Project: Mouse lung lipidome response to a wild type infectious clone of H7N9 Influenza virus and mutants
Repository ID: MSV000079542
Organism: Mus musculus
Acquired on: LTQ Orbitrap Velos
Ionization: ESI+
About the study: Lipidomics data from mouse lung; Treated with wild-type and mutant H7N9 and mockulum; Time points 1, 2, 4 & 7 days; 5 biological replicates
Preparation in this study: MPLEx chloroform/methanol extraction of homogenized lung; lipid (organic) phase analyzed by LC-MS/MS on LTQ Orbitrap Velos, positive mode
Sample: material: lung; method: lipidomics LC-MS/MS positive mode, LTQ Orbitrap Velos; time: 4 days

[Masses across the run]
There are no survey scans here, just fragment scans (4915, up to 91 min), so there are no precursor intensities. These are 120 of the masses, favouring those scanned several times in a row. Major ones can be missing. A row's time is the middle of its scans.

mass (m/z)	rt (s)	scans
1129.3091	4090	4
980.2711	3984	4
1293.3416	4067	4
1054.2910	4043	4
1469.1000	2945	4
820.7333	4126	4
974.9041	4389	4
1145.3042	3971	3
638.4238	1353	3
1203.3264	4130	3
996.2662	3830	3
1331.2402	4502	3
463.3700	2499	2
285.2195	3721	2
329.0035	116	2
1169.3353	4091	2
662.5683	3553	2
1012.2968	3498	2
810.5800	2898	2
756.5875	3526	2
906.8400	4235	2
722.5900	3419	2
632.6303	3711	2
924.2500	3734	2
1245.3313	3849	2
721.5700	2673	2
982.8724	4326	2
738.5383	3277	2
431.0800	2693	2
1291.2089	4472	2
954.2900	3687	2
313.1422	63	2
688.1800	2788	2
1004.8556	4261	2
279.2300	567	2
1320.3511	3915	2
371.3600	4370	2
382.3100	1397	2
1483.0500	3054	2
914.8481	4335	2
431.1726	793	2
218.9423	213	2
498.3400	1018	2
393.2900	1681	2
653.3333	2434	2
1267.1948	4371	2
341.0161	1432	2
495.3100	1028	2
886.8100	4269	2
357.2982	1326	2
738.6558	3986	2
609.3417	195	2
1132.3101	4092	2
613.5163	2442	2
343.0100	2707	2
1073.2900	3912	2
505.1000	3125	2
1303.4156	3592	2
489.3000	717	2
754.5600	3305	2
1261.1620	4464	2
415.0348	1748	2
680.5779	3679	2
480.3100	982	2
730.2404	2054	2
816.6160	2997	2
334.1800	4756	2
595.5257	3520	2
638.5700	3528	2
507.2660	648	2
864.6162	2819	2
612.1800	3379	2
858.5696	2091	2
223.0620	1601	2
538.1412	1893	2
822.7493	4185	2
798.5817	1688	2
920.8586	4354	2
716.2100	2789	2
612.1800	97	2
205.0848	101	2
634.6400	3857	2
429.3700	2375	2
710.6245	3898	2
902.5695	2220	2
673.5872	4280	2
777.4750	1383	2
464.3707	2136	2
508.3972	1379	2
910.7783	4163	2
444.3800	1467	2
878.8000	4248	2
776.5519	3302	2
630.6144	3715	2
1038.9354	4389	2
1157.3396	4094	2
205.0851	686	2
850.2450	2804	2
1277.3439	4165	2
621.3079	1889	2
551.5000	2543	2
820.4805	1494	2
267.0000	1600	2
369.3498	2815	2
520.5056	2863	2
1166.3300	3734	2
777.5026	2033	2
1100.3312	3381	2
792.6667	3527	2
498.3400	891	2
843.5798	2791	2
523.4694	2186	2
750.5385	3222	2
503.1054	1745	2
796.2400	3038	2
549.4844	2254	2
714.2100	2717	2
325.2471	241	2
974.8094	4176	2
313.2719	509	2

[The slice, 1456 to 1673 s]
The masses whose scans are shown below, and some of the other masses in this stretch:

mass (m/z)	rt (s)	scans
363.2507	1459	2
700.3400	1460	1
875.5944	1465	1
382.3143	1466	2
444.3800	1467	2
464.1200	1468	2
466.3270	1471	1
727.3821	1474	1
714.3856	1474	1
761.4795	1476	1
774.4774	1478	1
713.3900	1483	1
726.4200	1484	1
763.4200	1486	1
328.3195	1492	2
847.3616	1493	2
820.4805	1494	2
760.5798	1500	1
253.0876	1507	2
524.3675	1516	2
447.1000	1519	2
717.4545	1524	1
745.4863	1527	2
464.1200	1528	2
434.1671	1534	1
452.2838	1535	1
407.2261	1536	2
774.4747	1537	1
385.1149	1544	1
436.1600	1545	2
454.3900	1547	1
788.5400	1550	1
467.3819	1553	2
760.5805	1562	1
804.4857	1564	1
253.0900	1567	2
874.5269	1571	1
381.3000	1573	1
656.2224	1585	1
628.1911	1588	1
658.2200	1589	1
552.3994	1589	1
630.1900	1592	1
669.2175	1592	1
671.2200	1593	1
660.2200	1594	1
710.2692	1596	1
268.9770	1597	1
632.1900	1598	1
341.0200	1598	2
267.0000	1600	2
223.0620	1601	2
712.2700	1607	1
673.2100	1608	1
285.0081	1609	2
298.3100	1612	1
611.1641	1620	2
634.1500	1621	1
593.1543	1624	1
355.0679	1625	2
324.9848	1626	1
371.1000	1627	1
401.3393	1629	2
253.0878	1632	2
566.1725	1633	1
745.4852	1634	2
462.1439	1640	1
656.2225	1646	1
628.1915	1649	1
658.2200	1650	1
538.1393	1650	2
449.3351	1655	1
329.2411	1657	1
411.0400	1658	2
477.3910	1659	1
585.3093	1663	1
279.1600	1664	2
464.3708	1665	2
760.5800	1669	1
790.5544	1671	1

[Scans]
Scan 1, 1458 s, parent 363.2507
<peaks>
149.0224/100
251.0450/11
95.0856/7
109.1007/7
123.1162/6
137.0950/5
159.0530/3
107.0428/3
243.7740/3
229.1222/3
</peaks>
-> Tentatively Diheptyl phthalate, CCCCCCCOC(=O)c1ccccc1C(=O)OCCCCCCC or a related isomer (C22H34O4, [M+H]+).
Peak assignments: m/z 149.0224 C8H5O3+; m/z 137.0950 C9H13O+; m/z 123.1162 C9H15+; m/z 109.1007 C8H13+; m/z 95.0856 C7H11+

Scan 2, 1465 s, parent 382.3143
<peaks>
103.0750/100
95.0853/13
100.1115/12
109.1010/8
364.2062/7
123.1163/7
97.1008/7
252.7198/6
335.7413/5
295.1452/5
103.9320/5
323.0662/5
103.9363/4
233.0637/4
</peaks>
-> By mass alone: 123.1163 C9H15+, 109.1010 C8H13+, 103.0750 C5H11O2+, 100.1115 C6H14N+, 97.1008 C7H13+, 95.0853 C7H11+.

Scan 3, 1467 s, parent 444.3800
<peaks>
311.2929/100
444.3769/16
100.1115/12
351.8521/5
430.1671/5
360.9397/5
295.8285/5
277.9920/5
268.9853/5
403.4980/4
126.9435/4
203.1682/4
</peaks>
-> Tentative composition C29H50NO2+.
Peak assignments: m/z 444.3769 C29H50NO2+ precursor; m/z 311.2929 C20H39O2+ (C9H11N lost); m/z 100.1115 C6H14N+

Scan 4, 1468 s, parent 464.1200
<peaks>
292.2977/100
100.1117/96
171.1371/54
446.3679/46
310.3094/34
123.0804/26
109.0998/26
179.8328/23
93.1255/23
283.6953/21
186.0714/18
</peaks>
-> By mass alone: 123.0804 C8H11O+, 100.1117 C6H14N+.

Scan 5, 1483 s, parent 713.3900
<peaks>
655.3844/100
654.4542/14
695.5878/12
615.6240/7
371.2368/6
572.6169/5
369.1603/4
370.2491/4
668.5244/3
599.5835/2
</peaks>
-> Formula candidates: C33H61O16+ 0.35; C37H63O9P2+ 0.22.

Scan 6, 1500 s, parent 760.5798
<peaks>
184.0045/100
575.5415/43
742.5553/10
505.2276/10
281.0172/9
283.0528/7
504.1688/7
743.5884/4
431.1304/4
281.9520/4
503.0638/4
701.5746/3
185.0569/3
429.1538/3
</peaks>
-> Ion formula C42H83NO8P+; adduct and structure open. This scan alone may not settle the call.

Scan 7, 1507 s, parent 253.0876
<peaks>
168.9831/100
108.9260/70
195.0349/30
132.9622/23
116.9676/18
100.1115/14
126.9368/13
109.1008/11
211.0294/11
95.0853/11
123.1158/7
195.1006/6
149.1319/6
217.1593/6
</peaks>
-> By mass alone: 149.1319 C11H17+, 123.1158 C9H15+, 109.1008 C8H13+, 95.0853 C7H11+.

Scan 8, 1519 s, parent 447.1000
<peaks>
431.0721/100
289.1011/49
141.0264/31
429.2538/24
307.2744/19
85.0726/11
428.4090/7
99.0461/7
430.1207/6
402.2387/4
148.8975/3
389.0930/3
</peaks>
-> Formula candidates: C20H19N2O10+ 0.37.

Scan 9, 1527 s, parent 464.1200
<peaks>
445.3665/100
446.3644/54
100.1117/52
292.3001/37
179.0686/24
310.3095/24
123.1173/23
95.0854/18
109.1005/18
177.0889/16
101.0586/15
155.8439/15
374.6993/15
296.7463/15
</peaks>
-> By mass alone: 109.1005 C8H13+, 100.1117 C6H14N+, 95.0854 C7H11+.

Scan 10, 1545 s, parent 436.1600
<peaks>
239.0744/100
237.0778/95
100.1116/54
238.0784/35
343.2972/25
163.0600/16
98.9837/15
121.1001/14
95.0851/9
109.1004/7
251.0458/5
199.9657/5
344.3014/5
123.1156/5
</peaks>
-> By mass alone: 121.1001 C9H13+, 109.1004 C8H13+, 100.1116 C6H14N+, 95.0851 C7H11+.

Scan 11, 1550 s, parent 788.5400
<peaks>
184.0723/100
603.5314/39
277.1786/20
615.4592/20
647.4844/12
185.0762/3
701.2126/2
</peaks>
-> Level 3: PS 36:2 | C42H78NO10P | [M+H]+.
Peak assignments: m/z 647.4844 C39H67O7+; m/z 603.5314 C39H71O4+ (C3H8NO6P lost); m/z 277.1786 C17H25O3+

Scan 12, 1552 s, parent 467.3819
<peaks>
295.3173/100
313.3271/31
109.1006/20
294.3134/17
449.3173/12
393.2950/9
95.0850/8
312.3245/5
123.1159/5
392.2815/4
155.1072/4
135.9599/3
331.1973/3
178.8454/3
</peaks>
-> By mass alone: 123.1159 C9H15+, 109.1006 C8H13+, 95.0850 C7H11+.

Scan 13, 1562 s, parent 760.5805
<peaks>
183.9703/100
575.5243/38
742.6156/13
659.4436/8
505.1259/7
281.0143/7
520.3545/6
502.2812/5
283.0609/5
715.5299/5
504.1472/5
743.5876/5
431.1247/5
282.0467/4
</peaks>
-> Tentative composition C42H83NO8P+. Some main peaks are unassigned, so the spectrum may be mixed.

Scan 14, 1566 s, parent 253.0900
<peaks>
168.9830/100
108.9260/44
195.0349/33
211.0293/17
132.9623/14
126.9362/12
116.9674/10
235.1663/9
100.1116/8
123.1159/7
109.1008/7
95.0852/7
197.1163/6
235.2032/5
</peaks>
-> By mass alone: 123.1159 C9H15+, 109.1008 C8H13+, 95.0852 C7H11+.

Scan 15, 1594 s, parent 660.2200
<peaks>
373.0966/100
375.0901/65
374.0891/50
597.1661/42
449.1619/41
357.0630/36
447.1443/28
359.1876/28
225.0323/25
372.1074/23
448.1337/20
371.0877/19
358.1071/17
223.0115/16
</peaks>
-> No confident match or formula.

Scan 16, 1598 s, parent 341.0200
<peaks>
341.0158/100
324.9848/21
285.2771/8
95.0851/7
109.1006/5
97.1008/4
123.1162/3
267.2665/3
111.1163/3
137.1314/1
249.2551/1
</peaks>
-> By mass alone: 123.1162 C9H15+, 111.1163 C8H15+, 109.1006 C8H13+, 97.1008 C7H13+, 95.0851 C7H11+.

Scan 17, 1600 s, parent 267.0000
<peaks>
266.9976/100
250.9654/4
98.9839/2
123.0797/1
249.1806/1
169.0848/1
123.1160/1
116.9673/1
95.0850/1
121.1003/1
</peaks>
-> Unassigned.

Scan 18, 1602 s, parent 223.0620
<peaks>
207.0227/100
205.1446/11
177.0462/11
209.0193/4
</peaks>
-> Likely siloxane background ion. This scan alone may not settle the call.

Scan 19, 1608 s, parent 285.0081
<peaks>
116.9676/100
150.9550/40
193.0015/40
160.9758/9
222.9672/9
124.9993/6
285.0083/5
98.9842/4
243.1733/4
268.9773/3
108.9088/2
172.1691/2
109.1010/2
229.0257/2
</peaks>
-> Likely inorganic or metal-containing ion.

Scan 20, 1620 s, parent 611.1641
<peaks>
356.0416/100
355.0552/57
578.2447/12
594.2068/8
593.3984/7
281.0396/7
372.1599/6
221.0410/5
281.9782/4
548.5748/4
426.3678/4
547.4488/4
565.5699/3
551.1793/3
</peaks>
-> Likely siloxane background ion. This scan alone may not settle the call.

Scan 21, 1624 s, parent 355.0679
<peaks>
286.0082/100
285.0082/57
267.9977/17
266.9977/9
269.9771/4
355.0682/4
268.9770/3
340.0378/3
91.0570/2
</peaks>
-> Likely siloxane background ion. This scan alone may not settle the call.

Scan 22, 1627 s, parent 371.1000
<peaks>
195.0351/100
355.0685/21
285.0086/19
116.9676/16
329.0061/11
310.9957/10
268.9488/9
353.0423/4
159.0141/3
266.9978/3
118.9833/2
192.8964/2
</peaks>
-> Likely siloxane background ion. This scan alone may not settle the call.

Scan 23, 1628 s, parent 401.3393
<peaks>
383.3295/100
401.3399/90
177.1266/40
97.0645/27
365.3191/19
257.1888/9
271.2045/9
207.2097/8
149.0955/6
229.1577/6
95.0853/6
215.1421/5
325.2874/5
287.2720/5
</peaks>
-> [M+H]+ of C27H44O2. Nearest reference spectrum 7-alpha-hydroxy-4-cholesten-3-one, CC(C)CCCC(C)C1CCC2C3C(O)CC4=CC(=O)CCC4(C)C3CCC12C; the fit is partial, so an isomer is as likely. The spectrum does not separate it from 7alpha-Hydroxy-4-cholesten-3-one (CC(C)CCCC(C)C1CCC2C3C(O)C=C4CC(=O)CCC4(C)C3CCC12C). Compound class: Steroids and steroid derivatives.
Peak assignments: m/z 401.3399 C27H45O2+ precursor; m/z 383.3295 C27H43O+ (H2O lost); m/z 365.3191 C27H41+ (2 H2O lost); m/z 325.2874 C24H37+ (C3H8O2 lost); m/z 287.2720 C21H35+ (C6H10O2 lost); m/z 271.2045 C19H27O+ (C8H18O lost); m/z 257.1888 C18H25O+ (C9H20O lost); m/z 229.1577 C16H21O+ (C11H24O lost); m/z 207.2097 C15H27+ (C12H18O2 lost); m/z 177.1266 C12H17O+; m/z 149.0955 C10H13O+; m/z 97.0645 C6H9O+; m/z 95.0853 C7H11+

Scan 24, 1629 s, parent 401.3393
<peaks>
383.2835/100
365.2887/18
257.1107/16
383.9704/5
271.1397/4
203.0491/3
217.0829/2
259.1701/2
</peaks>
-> Ion formula C27H45O2+; adduct and structure open. This scan alone may not settle the call. Some main peaks are unassigned, so the spectrum may be mixed.

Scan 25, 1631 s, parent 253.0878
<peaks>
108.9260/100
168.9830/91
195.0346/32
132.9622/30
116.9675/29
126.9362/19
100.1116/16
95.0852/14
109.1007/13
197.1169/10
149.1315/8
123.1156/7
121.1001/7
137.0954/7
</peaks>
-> By mass alone: 149.1315 C11H17+, 123.1156 C9H15+, 121.1001 C9H13+, 109.1007 C8H13+, 95.0852 C7H11+.

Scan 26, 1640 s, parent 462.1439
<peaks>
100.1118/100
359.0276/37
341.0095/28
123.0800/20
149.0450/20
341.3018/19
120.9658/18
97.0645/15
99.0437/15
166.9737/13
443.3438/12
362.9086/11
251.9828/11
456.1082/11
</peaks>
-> Likely siloxane background ion.

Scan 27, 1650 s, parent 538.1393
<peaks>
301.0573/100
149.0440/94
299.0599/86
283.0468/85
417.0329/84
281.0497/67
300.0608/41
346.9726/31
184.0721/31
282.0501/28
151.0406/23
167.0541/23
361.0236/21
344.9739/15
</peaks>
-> Unknown.

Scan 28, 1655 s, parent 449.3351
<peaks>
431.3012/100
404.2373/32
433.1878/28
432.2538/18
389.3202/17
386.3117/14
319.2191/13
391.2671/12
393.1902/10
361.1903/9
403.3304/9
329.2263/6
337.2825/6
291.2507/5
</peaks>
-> Tentative composition C26H45N2O4+.

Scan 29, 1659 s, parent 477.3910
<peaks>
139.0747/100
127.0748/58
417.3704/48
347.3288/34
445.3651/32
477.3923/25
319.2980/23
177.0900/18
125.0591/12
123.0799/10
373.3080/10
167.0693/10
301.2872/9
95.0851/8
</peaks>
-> Ion formula C30H53O4+; adduct and structure open.
Peak assignments: m/z 477.3923 C30H53O4+ precursor; m/z 445.3651 C29H49O3+ (CH4O lost); m/z 417.3704 C28H49O2+ (C2H4O2 lost); m/z 373.3080 C25H41O2+ (C5H12O2 lost); m/z 347.3288 C24H43O+ (C6H10O3 lost); m/z 319.2980 C22H39O+ (C8H14O3 lost); m/z 301.2872 C22H37+ (C8H16O4 lost); m/z 177.0900 C11H13O2+; m/z 167.0693 C9H11O3+; m/z 139.0747 C8H11O2+; m/z 127.0748 C7H11O2+; m/z 125.0591 C7H9O2+; m/z 123.0799 C8H11O+; m/z 95.0851 C7H11+

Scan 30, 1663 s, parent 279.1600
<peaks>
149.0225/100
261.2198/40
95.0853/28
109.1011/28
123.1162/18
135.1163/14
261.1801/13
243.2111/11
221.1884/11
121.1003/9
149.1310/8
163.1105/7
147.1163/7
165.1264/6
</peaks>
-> By mass alone: 147.1163 C11H15+, 135.1163 C10H15+, 123.1162 C9H15+, 121.1003 C9H13+, 109.1011 C8H13+, 95.0853 C7H11+.

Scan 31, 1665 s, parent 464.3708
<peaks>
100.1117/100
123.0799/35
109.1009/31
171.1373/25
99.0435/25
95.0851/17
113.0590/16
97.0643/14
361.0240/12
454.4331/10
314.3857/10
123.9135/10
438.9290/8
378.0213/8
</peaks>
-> Tentative composition C28H50NO4+. This scan alone may not settle the call.
Peak assignments: m/z 171.1373 C10H19O2+; m/z 123.0799 C8H11O+; m/z 113.0590 C6H9O2+; m/z 109.1009 C8H13+; m/z 100.1117 C6H14N+; m/z 99.0435 C5H7O2+; m/z 97.0643 C6H9O+; m/z 95.0851 C7H11+

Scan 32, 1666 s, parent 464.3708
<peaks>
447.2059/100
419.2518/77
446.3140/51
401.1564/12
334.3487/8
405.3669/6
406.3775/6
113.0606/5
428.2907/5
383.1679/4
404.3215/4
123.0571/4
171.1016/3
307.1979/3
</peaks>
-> Tentative composition C28H50NO4+. Some main peaks are unassigned, so the spectrum may be mixed.

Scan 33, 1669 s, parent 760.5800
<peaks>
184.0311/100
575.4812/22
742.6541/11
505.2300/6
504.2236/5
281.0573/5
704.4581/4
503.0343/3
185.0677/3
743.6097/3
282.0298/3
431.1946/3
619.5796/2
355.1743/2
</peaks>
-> Ion formula C42H83NO8P+; adduct and structure open. Likely class: Glycerophospholipids.

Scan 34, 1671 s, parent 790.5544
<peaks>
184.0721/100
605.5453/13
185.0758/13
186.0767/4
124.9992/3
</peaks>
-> Likely formula C42H80NO10P ([M+H]+, ion C42H81NO10P+).
Peak assignments: m/z 605.5453 C39H73O4+ (C3H8NO6P lost); m/z 184.0721 C5H15NO4P+

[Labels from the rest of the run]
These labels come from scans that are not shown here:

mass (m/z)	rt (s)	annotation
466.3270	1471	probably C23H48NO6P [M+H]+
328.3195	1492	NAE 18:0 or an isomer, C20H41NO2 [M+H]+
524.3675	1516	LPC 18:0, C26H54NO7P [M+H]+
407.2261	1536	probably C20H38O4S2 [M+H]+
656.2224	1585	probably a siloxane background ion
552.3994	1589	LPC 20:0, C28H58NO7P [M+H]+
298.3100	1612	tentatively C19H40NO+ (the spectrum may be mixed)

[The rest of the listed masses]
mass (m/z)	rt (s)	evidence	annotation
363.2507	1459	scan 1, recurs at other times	tentatively Diheptyl phthalate or an isomer, C22H34O4 [M+H]+, usually a lab contaminant (perhaps background, or a peak's tail)
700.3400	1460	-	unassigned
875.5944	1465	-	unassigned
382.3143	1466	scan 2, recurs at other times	unassigned (perhaps background, or a peak's tail)
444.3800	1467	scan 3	tentatively C29H50NO2+
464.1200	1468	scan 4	unassigned
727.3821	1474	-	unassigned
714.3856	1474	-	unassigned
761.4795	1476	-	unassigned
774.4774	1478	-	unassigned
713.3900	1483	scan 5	unassigned
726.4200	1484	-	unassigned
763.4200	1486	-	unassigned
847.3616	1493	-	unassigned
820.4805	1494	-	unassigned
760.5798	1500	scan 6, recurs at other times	probably C42H83NO8P+ (perhaps background, or a peak's tail)
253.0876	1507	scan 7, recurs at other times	unassigned (perhaps background, or a peak's tail)
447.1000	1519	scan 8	unassigned
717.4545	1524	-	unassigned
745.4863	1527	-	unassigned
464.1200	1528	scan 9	unassigned
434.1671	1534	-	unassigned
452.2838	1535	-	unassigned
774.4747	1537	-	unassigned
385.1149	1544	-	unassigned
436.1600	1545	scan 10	unassigned
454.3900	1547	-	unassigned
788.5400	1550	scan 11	PS 36:2, C42H78NO10P [M+H]+
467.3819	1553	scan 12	unassigned
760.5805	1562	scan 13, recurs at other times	tentatively C42H83NO8P+ (the spectrum may be mixed) (perhaps background, or a peak's tail)
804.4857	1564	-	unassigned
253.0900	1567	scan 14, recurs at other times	unassigned (perhaps background, or a peak's tail)
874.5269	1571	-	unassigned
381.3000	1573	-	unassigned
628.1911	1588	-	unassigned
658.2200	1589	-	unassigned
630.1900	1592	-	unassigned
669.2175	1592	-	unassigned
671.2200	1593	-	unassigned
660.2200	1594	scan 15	unassigned
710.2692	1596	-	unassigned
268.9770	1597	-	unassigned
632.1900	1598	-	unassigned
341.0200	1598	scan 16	unassigned
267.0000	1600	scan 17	unassigned
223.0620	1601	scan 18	probably a siloxane background ion
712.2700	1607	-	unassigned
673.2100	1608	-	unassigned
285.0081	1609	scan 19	probably an inorganic or metal-containing ion
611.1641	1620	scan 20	probably a siloxane background ion
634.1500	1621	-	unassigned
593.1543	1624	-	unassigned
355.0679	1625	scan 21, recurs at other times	probably a siloxane background ion (perhaps background, or a peak's tail)
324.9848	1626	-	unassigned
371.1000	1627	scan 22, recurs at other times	probably a siloxane background ion (perhaps background, or a peak's tail)
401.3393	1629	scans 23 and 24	tentatively 7-alpha-hydroxy-4-cholesten-3-one or an isomer, C27H44O2 [M+H]+
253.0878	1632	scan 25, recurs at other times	unassigned (perhaps background, or a peak's tail)
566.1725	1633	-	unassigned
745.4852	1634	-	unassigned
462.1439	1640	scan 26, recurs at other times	probably a siloxane background ion (perhaps background, or a peak's tail)
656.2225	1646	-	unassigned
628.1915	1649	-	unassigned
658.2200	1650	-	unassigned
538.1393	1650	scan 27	unassigned
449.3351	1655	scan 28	tentatively C26H45N2O4+
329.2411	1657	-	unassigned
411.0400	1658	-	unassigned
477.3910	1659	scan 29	C30H53O4+
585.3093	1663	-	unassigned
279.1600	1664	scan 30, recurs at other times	unassigned (perhaps background, or a peak's tail)
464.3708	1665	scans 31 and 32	tentatively C28H50NO4+
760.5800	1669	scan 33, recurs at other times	C42H83NO8P+ (perhaps background, or a peak's tail)
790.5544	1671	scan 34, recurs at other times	probably C42H80NO10P [M+H]+ (perhaps background, or a peak's tail)